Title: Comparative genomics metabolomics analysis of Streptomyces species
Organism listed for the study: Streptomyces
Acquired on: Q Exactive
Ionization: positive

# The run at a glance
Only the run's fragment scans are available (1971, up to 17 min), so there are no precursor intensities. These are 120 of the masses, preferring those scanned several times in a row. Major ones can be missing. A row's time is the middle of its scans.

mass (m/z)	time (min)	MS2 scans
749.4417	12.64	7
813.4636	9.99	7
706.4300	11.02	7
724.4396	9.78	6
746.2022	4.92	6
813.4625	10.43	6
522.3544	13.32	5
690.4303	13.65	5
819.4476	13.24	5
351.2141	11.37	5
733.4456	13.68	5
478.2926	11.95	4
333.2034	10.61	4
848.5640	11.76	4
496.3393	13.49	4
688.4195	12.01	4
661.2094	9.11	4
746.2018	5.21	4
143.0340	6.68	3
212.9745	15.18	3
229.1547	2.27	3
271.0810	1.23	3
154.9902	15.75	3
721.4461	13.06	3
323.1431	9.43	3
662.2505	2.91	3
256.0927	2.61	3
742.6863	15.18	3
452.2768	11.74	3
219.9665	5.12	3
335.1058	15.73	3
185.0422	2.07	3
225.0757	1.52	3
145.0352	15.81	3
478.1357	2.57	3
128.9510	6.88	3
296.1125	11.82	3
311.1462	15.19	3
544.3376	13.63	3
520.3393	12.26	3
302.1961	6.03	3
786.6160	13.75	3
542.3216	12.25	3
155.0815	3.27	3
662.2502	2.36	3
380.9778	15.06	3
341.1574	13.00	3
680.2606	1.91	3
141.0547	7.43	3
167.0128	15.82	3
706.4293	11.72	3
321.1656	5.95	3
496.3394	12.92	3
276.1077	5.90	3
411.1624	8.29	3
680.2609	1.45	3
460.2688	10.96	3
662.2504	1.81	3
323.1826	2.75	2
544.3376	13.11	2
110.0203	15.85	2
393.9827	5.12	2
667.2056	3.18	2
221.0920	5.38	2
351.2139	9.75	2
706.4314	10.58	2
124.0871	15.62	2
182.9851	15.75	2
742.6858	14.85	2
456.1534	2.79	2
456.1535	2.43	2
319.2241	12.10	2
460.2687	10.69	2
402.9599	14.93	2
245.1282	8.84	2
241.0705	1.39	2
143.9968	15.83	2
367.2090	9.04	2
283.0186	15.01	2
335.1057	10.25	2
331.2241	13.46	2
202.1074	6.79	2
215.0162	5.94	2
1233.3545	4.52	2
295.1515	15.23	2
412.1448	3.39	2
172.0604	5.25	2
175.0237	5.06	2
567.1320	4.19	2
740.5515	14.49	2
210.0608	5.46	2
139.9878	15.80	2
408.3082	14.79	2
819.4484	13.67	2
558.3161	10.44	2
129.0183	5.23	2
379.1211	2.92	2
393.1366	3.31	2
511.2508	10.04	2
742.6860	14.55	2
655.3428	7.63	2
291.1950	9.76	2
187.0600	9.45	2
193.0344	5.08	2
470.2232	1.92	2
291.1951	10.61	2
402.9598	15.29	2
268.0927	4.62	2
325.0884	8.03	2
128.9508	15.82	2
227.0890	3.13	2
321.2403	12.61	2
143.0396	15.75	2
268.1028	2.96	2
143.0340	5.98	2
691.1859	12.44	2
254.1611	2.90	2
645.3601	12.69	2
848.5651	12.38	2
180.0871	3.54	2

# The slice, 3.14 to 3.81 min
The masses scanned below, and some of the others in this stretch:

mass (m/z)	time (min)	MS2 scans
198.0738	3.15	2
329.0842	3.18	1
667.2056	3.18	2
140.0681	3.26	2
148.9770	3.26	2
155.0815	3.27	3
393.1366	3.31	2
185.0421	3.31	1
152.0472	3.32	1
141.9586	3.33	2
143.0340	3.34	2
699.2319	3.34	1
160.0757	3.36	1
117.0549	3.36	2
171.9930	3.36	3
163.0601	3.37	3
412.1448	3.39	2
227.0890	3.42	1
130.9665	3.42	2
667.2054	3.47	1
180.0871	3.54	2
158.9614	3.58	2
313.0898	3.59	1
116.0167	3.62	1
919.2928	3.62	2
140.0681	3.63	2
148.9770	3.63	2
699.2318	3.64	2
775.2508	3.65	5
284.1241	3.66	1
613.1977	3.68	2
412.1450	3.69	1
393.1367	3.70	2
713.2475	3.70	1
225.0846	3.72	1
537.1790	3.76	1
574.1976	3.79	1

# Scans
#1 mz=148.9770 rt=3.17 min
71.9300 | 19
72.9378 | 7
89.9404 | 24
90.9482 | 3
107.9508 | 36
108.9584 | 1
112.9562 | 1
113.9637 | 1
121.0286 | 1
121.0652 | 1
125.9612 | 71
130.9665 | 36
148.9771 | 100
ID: Likely inorganic or metal-containing ion. Estimated probability 0.80.

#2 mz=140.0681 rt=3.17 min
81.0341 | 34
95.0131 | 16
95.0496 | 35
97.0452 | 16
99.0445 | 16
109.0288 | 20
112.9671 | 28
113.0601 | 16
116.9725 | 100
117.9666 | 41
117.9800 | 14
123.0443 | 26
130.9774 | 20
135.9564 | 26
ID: Not annotated.

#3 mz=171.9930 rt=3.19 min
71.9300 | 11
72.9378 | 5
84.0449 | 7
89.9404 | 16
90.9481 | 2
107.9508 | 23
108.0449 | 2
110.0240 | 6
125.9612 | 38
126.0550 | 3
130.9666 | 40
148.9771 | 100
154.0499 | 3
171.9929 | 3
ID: Likely inorganic or metal-containing ion. Estimated probability 0.80.

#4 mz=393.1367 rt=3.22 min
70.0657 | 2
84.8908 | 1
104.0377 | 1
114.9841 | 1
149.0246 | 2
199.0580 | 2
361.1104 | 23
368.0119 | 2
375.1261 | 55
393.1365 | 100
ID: C14H26NaO11+; most likely C14H26O11 as [M+Na]+. No structure assigned. Estimated probability 0.89.
Peak assignments: m/z 149.0246 C8H5O3+; m/z 199.0580 C7H12NaO5+; m/z 375.1261 C14H24NaO10+; m/z 393.1365 C14H26NaO11+ precursor

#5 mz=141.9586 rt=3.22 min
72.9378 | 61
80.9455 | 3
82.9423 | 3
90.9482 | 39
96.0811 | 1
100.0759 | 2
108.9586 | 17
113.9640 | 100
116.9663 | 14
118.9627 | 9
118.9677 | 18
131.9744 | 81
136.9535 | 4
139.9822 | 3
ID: Likely inorganic or metal-containing ion. Estimated probability 0.80.

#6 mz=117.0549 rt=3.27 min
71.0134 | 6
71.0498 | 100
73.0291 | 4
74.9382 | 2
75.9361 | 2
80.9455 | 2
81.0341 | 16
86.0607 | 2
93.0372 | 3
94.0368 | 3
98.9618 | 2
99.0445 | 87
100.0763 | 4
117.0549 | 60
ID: C5H9O3+; most likely C5H8O3 as [M+H]+. No structure assigned. Estimated probability 0.83.
Peak assignments: m/z 71.0134 C3H3O2+; m/z 71.0498 C4H7O+; m/z 73.0291 C3H5O2+; m/z 81.0341 C5H5O+; m/z 99.0445 C5H7O2+; m/z 117.0549 C5H9O3+ precursor

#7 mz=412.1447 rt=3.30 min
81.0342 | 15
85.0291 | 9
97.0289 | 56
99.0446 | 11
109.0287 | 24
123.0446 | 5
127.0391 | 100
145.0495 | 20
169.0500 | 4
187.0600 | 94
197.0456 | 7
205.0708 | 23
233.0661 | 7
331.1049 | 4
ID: C15H26NO12+; most likely C15H22O12 as [M+NH4]+. No structure assigned. Estimated probability 0.87.
Peak assignments: m/z 81.0342 C5H5O+; m/z 85.0291 C4H5O2+; m/z 97.0289 C5H5O2+; m/z 99.0446 C5H7O2+; m/z 109.0287 C6H5O2+; m/z 123.0446 C7H7O2+; m/z 127.0391 C6H7O3+; m/z 145.0495 C6H9O4+; m/z 169.0500 C8H9O4+; m/z 187.0600 C8H11O5+; m/z 197.0456 C9H9O5+; m/z 205.0708 C8H13O6+; m/z 233.0661 C9H13O7+

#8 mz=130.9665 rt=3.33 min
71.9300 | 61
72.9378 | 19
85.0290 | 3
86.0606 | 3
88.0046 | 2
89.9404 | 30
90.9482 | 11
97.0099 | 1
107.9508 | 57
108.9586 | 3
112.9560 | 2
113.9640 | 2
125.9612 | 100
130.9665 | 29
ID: Likely inorganic or metal-containing ion. Estimated probability 0.80.

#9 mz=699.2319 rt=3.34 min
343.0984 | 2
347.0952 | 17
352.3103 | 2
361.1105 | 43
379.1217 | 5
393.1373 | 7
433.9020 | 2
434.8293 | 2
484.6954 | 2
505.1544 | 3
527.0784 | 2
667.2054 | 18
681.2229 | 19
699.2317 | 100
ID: Best ion formula, uncertain: C26H44NaO20+. Estimated probability 0.80.
Peak assignments: m/z 343.0984 C22H15O4+; m/z 347.0952 C12H20NaO10+; m/z 361.1105 C13H22NaO10+; m/z 379.1217 C13H24NaO11+; m/z 393.1373 C14H26NaO11+; m/z 505.1544 C19H30NaO14+; m/z 681.2229 C26H42NaO19+; m/z 699.2317 C26H44NaO20+ precursor

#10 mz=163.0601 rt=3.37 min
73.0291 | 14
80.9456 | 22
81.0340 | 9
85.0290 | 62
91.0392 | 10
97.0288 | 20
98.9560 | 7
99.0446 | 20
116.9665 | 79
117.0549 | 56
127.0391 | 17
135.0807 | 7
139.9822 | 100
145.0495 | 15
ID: Composition C6H11O5+; not identified further. Estimated probability 0.98.
Peak assignments: m/z 73.0291 C3H5O2+; m/z 81.0340 C5H5O+; m/z 85.0290 C4H5O2+; m/z 91.0392 C3H7O3+; m/z 97.0288 C5H5O2+; m/z 99.0446 C5H7O2+; m/z 117.0549 C5H9O3+; m/z 127.0391 C6H7O3+; m/z 145.0495 C6H9O4+

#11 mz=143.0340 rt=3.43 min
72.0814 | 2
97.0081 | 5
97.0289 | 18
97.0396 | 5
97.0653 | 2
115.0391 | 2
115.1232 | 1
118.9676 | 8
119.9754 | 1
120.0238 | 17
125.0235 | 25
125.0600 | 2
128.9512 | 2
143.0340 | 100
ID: Composition C6H7O4+; not identified further. Estimated probability 0.90.
Peak assignments: m/z 97.0289 C5H5O2+; m/z 115.0391 C5H7O3+; m/z 125.0235 C6H5O3+; m/z 143.0340 C6H7O4+ precursor

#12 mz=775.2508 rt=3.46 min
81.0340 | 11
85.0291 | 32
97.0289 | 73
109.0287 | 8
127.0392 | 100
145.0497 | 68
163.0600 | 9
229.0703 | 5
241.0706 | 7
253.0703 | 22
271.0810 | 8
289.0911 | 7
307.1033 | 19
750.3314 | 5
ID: Best ion formula, uncertain: C30H47O23+. Estimated probability 0.64.
Possible structures (probability): OCC1OC(OC2C3COC2C(O)C(OC2C(O)C(CO)OC(OC4C5COC4C(O)C(O)O5)C2O)O3)C(O)C(OC2OC3COC(C3O)C2O)C1O as [M+H]+, p=18%; OCC1OC(OC2C3COC2C(O)C(OC2C(O)C(CO)OC(OC4C5COC4C(O)C(OC4C(O)C(O)OC(CO)C4O)O5)C2O)O3)C(O)C(O)C1O as [M+H-H2O]+, p=5%; something else, p=77%
Peak assignments: m/z 81.0340 C5H5O+; m/z 85.0291 C4H5O2+; m/z 97.0289 C5H5O2+; m/z 109.0287 C6H5O2+; m/z 127.0392 C6H7O3+; m/z 145.0497 C6H9O4+; m/z 163.0600 C6H11O5+; m/z 241.0706 C11H13O6+; m/z 307.1033 C12H19O9+

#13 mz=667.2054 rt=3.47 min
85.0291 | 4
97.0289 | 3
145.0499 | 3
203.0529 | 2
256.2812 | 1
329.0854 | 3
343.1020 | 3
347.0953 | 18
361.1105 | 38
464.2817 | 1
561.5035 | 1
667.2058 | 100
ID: Candidate ion formulas, none certain: C25H40NaO19+ 0.68. Top candidate: [M+Na]+ of C25H40O19. Assuming C25H40NaO19+: assigned ions: 361.1105 C13H22NaO10+, 347.0953 C12H20NaO10+, 343.1020 C13H20NaO9+, 329.0854 C12H18NaO9+, 203.0529 C6H12NaO6+, 145.0499 C6H9O4+, 97.0289 C5H5O2+, 85.0291 C4H5O2+.

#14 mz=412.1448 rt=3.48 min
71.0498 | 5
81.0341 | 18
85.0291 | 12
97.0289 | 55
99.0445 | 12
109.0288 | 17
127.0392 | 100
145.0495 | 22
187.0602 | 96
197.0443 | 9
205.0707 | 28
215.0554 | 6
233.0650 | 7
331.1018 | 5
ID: C15H26NO12+; most likely C15H22O12 as [M+NH4]+. No structure assigned. Estimated probability 0.87.
Peak assignments: m/z 71.0498 C4H7O+; m/z 81.0341 C5H5O+; m/z 85.0291 C4H5O2+; m/z 97.0289 C5H5O2+; m/z 99.0445 C5H7O2+; m/z 109.0288 C6H5O2+; m/z 127.0392 C6H7O3+; m/z 145.0495 C6H9O4+; m/z 187.0602 C8H11O5+; m/z 197.0443 C9H9O5+; m/z 205.0707 C8H13O6+; m/z 215.0554 C9H11O6+

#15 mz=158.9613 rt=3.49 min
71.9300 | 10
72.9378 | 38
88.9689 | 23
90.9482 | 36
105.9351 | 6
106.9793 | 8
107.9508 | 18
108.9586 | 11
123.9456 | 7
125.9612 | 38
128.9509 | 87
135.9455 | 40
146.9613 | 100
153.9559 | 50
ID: Likely salt cluster ion. Estimated probability 0.80.

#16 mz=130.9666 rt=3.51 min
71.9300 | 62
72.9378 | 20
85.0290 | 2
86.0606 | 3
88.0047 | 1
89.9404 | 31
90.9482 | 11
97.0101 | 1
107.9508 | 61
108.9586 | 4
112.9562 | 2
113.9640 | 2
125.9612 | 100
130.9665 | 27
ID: Likely inorganic or metal-containing ion. Estimated probability 0.80.

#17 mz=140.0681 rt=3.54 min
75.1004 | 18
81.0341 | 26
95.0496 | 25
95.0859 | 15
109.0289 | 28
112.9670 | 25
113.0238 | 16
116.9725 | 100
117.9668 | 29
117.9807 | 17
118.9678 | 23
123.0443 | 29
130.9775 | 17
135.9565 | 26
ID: No annotation.

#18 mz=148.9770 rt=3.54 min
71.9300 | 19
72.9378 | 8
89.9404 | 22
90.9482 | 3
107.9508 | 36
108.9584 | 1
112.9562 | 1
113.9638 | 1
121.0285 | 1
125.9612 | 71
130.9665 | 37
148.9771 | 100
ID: Likely inorganic or metal-containing ion. Estimated probability 0.80.

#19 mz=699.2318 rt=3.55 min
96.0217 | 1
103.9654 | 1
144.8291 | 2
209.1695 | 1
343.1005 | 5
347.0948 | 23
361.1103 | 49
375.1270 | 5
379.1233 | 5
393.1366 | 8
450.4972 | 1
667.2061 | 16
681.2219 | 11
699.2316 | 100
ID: Best ion formula, uncertain: C26H44NaO20+.

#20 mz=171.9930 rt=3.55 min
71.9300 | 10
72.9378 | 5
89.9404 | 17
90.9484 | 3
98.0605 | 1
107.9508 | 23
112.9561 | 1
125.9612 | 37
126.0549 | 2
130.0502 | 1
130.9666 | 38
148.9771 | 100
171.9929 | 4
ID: Likely inorganic or metal-containing ion. Estimated probability 0.80.

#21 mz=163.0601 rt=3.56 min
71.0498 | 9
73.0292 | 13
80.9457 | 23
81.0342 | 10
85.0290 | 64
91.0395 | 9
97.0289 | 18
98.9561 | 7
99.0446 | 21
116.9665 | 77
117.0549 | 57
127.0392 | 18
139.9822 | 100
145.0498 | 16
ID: Composition C6H11O5+; not identified further. Estimated probability 0.98.
Peak assignments: m/z 71.0498 C4H7O+; m/z 73.0292 C3H5O2+; m/z 81.0342 C5H5O+; m/z 85.0290 C4H5O2+; m/z 91.0395 C3H7O3+; m/z 97.0289 C5H5O2+; m/z 99.0446 C5H7O2+; m/z 117.0549 C5H9O3+; m/z 127.0392 C6H7O3+; m/z 145.0498 C6H9O4+

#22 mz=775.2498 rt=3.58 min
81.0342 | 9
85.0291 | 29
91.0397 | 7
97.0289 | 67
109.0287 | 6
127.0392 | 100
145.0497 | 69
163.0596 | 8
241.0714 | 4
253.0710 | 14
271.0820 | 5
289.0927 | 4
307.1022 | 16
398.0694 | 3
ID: Best ion formula, uncertain: C30H47O23+. Estimated probability 0.64.
Possible structures (probability): OCC1OC(OC2C3COC2C(O)C(OC2C(O)C(CO)OC(OC4C5COC4C(O)C(O)O5)C2O)O3)C(O)C(OC2OC3COC(C3O)C2O)C1O as [M+H]+, p=18%; OCC1OC(OC2C3COC2C(O)C(OC2C(O)C(CO)OC(OC4C5COC4C(O)C(OC4C(O)C(O)OC(CO)C4O)O5)C2O)O3)C(O)C(O)C1O as [M+H-H2O]+, p=5%; something else, p=77%
Peak assignments: m/z 81.0342 C5H5O+; m/z 85.0291 C4H5O2+; m/z 91.0397 C3H7O3+; m/z 97.0289 C5H5O2+; m/z 109.0287 C6H5O2+; m/z 127.0392 C6H7O3+; m/z 145.0497 C6H9O4+; m/z 253.0710 C12H13O6+; m/z 271.0820 C12H15O7+; m/z 289.0927 C12H17O8+

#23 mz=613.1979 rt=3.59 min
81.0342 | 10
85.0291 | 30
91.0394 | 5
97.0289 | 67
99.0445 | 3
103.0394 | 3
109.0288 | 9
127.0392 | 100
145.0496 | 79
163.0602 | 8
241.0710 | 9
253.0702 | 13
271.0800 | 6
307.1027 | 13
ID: Best ion formula, uncertain: C24H37O18+. Estimated probability 0.83.
Peak assignments: m/z 81.0342 C5H5O+; m/z 85.0291 C4H5O2+; m/z 91.0394 C3H7O3+; m/z 97.0289 C5H5O2+; m/z 109.0288 C6H5O2+; m/z 127.0392 C6H7O3+; m/z 145.0496 C6H9O4+; m/z 163.0602 C6H11O5+; m/z 241.0710 C11H13O6+; m/z 307.1027 C12H19O9+

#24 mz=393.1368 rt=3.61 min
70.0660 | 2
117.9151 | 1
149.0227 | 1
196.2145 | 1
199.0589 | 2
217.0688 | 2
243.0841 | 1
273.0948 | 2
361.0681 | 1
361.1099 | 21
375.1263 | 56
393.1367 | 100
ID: C14H26NaO11+; most likely C14H26O11 as [M+Na]+. No structure assigned. Estimated probability 0.89.
Peak assignments: m/z 217.0688 C7H14NaO6+; m/z 273.0948 C10H18NaO7+; m/z 375.1263 C14H24NaO10+; m/z 393.1367 C14H26NaO11+ precursor

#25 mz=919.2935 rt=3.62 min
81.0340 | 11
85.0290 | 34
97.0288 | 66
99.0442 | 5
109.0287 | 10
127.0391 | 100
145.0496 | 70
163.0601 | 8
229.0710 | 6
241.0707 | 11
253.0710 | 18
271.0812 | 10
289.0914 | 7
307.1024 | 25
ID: Best ion formula, uncertain: C36H55O27+. Estimated probability 0.65.
Peak assignments: m/z 81.0340 C5H5O+; m/z 85.0290 C4H5O2+; m/z 97.0288 C5H5O2+; m/z 99.0442 C5H7O2+; m/z 109.0287 C6H5O2+; m/z 127.0391 C6H7O3+; m/z 145.0496 C6H9O4+; m/z 163.0601 C6H11O5+; m/z 229.0710 C10H13O6+; m/z 241.0707 C11H13O6+; m/z 253.0710 C12H13O6+; m/z 271.0812 C12H15O7+; m/z 307.1024 C12H19O9+

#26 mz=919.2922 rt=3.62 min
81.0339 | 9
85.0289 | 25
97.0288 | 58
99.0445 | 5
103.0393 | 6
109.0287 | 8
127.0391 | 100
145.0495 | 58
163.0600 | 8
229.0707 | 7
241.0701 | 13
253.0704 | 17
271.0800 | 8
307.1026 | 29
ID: Best ion formula, uncertain: C36H55O27+. Estimated probability 0.65.
Peak assignments: m/z 81.0339 C5H5O+; m/z 85.0289 C4H5O2+; m/z 97.0288 C5H5O2+; m/z 99.0445 C5H7O2+; m/z 103.0393 C4H7O3+; m/z 109.0287 C6H5O2+; m/z 127.0391 C6H7O3+; m/z 145.0495 C6H9O4+; m/z 163.0600 C6H11O5+; m/z 229.0707 C10H13O6+; m/z 253.0704 C12H13O6+; m/z 307.1026 C12H19O9+

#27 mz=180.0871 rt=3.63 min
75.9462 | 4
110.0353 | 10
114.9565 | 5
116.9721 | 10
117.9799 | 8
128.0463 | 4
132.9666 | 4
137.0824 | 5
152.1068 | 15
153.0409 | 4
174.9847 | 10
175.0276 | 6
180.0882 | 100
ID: Best ion formula, uncertain: C6H14NO5+. Another ion of the same compound would help confirm this.

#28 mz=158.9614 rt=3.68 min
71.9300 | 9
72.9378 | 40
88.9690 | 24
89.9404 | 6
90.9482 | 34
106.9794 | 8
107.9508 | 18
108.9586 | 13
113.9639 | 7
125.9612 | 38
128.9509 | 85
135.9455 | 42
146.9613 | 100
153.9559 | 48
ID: Likely salt cluster ion. Estimated probability 0.80.

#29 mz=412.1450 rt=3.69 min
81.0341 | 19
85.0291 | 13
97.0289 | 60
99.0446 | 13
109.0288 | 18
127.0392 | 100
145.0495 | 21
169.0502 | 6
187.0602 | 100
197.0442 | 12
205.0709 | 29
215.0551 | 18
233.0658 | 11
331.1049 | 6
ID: C15H26NO12+; most likely C15H22O12 as [M+NH4]+. No structure assigned. Estimated probability 0.86.
Peak assignments: m/z 81.0341 C5H5O+; m/z 85.0291 C4H5O2+; m/z 97.0289 C5H5O2+; m/z 99.0446 C5H7O2+; m/z 109.0288 C6H5O2+; m/z 127.0392 C6H7O3+; m/z 145.0495 C6H9O4+; m/z 169.0502 C8H9O4+; m/z 187.0602 C8H11O5+; m/z 197.0442 C9H9O5+; m/z 205.0709 C8H13O6+; m/z 215.0551 C9H11O6+; m/z 233.0658 C9H13O7+

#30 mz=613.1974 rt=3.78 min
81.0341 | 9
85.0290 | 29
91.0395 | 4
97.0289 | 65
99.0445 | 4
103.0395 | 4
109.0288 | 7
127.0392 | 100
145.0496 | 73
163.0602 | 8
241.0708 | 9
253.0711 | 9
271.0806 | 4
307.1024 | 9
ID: Best ion formula, uncertain: C24H37O18+. Estimated probability 0.83.
Peak assignments: m/z 81.0341 C5H5O+; m/z 85.0290 C4H5O2+; m/z 91.0395 C3H7O3+; m/z 97.0289 C5H5O2+; m/z 109.0288 C6H5O2+; m/z 127.0392 C6H7O3+; m/z 145.0496 C6H9O4+; m/z 163.0602 C6H11O5+; m/z 241.0708 C11H13O6+; m/z 253.0711 C12H13O6+; m/z 307.1024 C12H19O9+

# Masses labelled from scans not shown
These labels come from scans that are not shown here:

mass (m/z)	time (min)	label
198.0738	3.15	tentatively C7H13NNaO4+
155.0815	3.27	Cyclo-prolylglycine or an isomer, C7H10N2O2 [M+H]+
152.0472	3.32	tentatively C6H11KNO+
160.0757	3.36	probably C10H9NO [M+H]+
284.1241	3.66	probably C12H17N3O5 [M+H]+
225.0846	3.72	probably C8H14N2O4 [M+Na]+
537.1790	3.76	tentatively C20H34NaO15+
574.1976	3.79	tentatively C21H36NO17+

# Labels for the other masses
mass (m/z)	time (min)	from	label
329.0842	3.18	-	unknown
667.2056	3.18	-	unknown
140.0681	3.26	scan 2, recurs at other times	unknown (perhaps background, or a peak's tail)
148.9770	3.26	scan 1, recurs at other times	probably an inorganic or metal-containing ion (perhaps background, or a peak's tail)
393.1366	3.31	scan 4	probably C14H26O11 [M+Na]+
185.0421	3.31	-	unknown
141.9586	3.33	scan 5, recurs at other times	probably an inorganic or metal-containing ion (perhaps background, or a peak's tail)
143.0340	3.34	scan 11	C6H7O4+
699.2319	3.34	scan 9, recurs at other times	tentatively C26H44NaO20+ (perhaps background, or a peak's tail)
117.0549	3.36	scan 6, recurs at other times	probably C5H8O3 [M+H]+ (perhaps background, or a peak's tail)
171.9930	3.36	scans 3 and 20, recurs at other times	probably an inorganic or metal-containing ion (perhaps background, or a peak's tail)
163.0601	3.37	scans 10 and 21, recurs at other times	C6H11O5+ (perhaps background, or a peak's tail)
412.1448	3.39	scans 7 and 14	probably C15H22O12 [M+NH4]+
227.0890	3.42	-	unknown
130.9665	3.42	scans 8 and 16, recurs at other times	probably an inorganic or metal-containing ion (perhaps background, or a peak's tail)
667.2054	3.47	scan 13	unknown
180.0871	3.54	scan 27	tentatively C6H14NO5+
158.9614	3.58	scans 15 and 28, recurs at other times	probably a salt cluster ion (perhaps background, or a peak's tail)
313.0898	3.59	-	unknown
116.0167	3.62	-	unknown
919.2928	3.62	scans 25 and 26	tentatively C36H55O27+
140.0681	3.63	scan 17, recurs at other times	unknown (perhaps background, or a peak's tail)
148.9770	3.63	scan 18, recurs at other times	probably an inorganic or metal-containing ion (perhaps background, or a peak's tail)
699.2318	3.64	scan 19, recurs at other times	tentatively C26H44NaO20+ (perhaps background, or a peak's tail)
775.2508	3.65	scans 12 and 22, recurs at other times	tentatively C30H47O23+ (perhaps background, or a peak's tail)
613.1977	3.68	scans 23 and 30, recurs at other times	tentatively C24H37O18+ (perhaps background, or a peak's tail)
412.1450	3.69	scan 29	probably C15H22O12 [M+NH4]+
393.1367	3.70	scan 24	probably C14H26O11 [M+Na]+
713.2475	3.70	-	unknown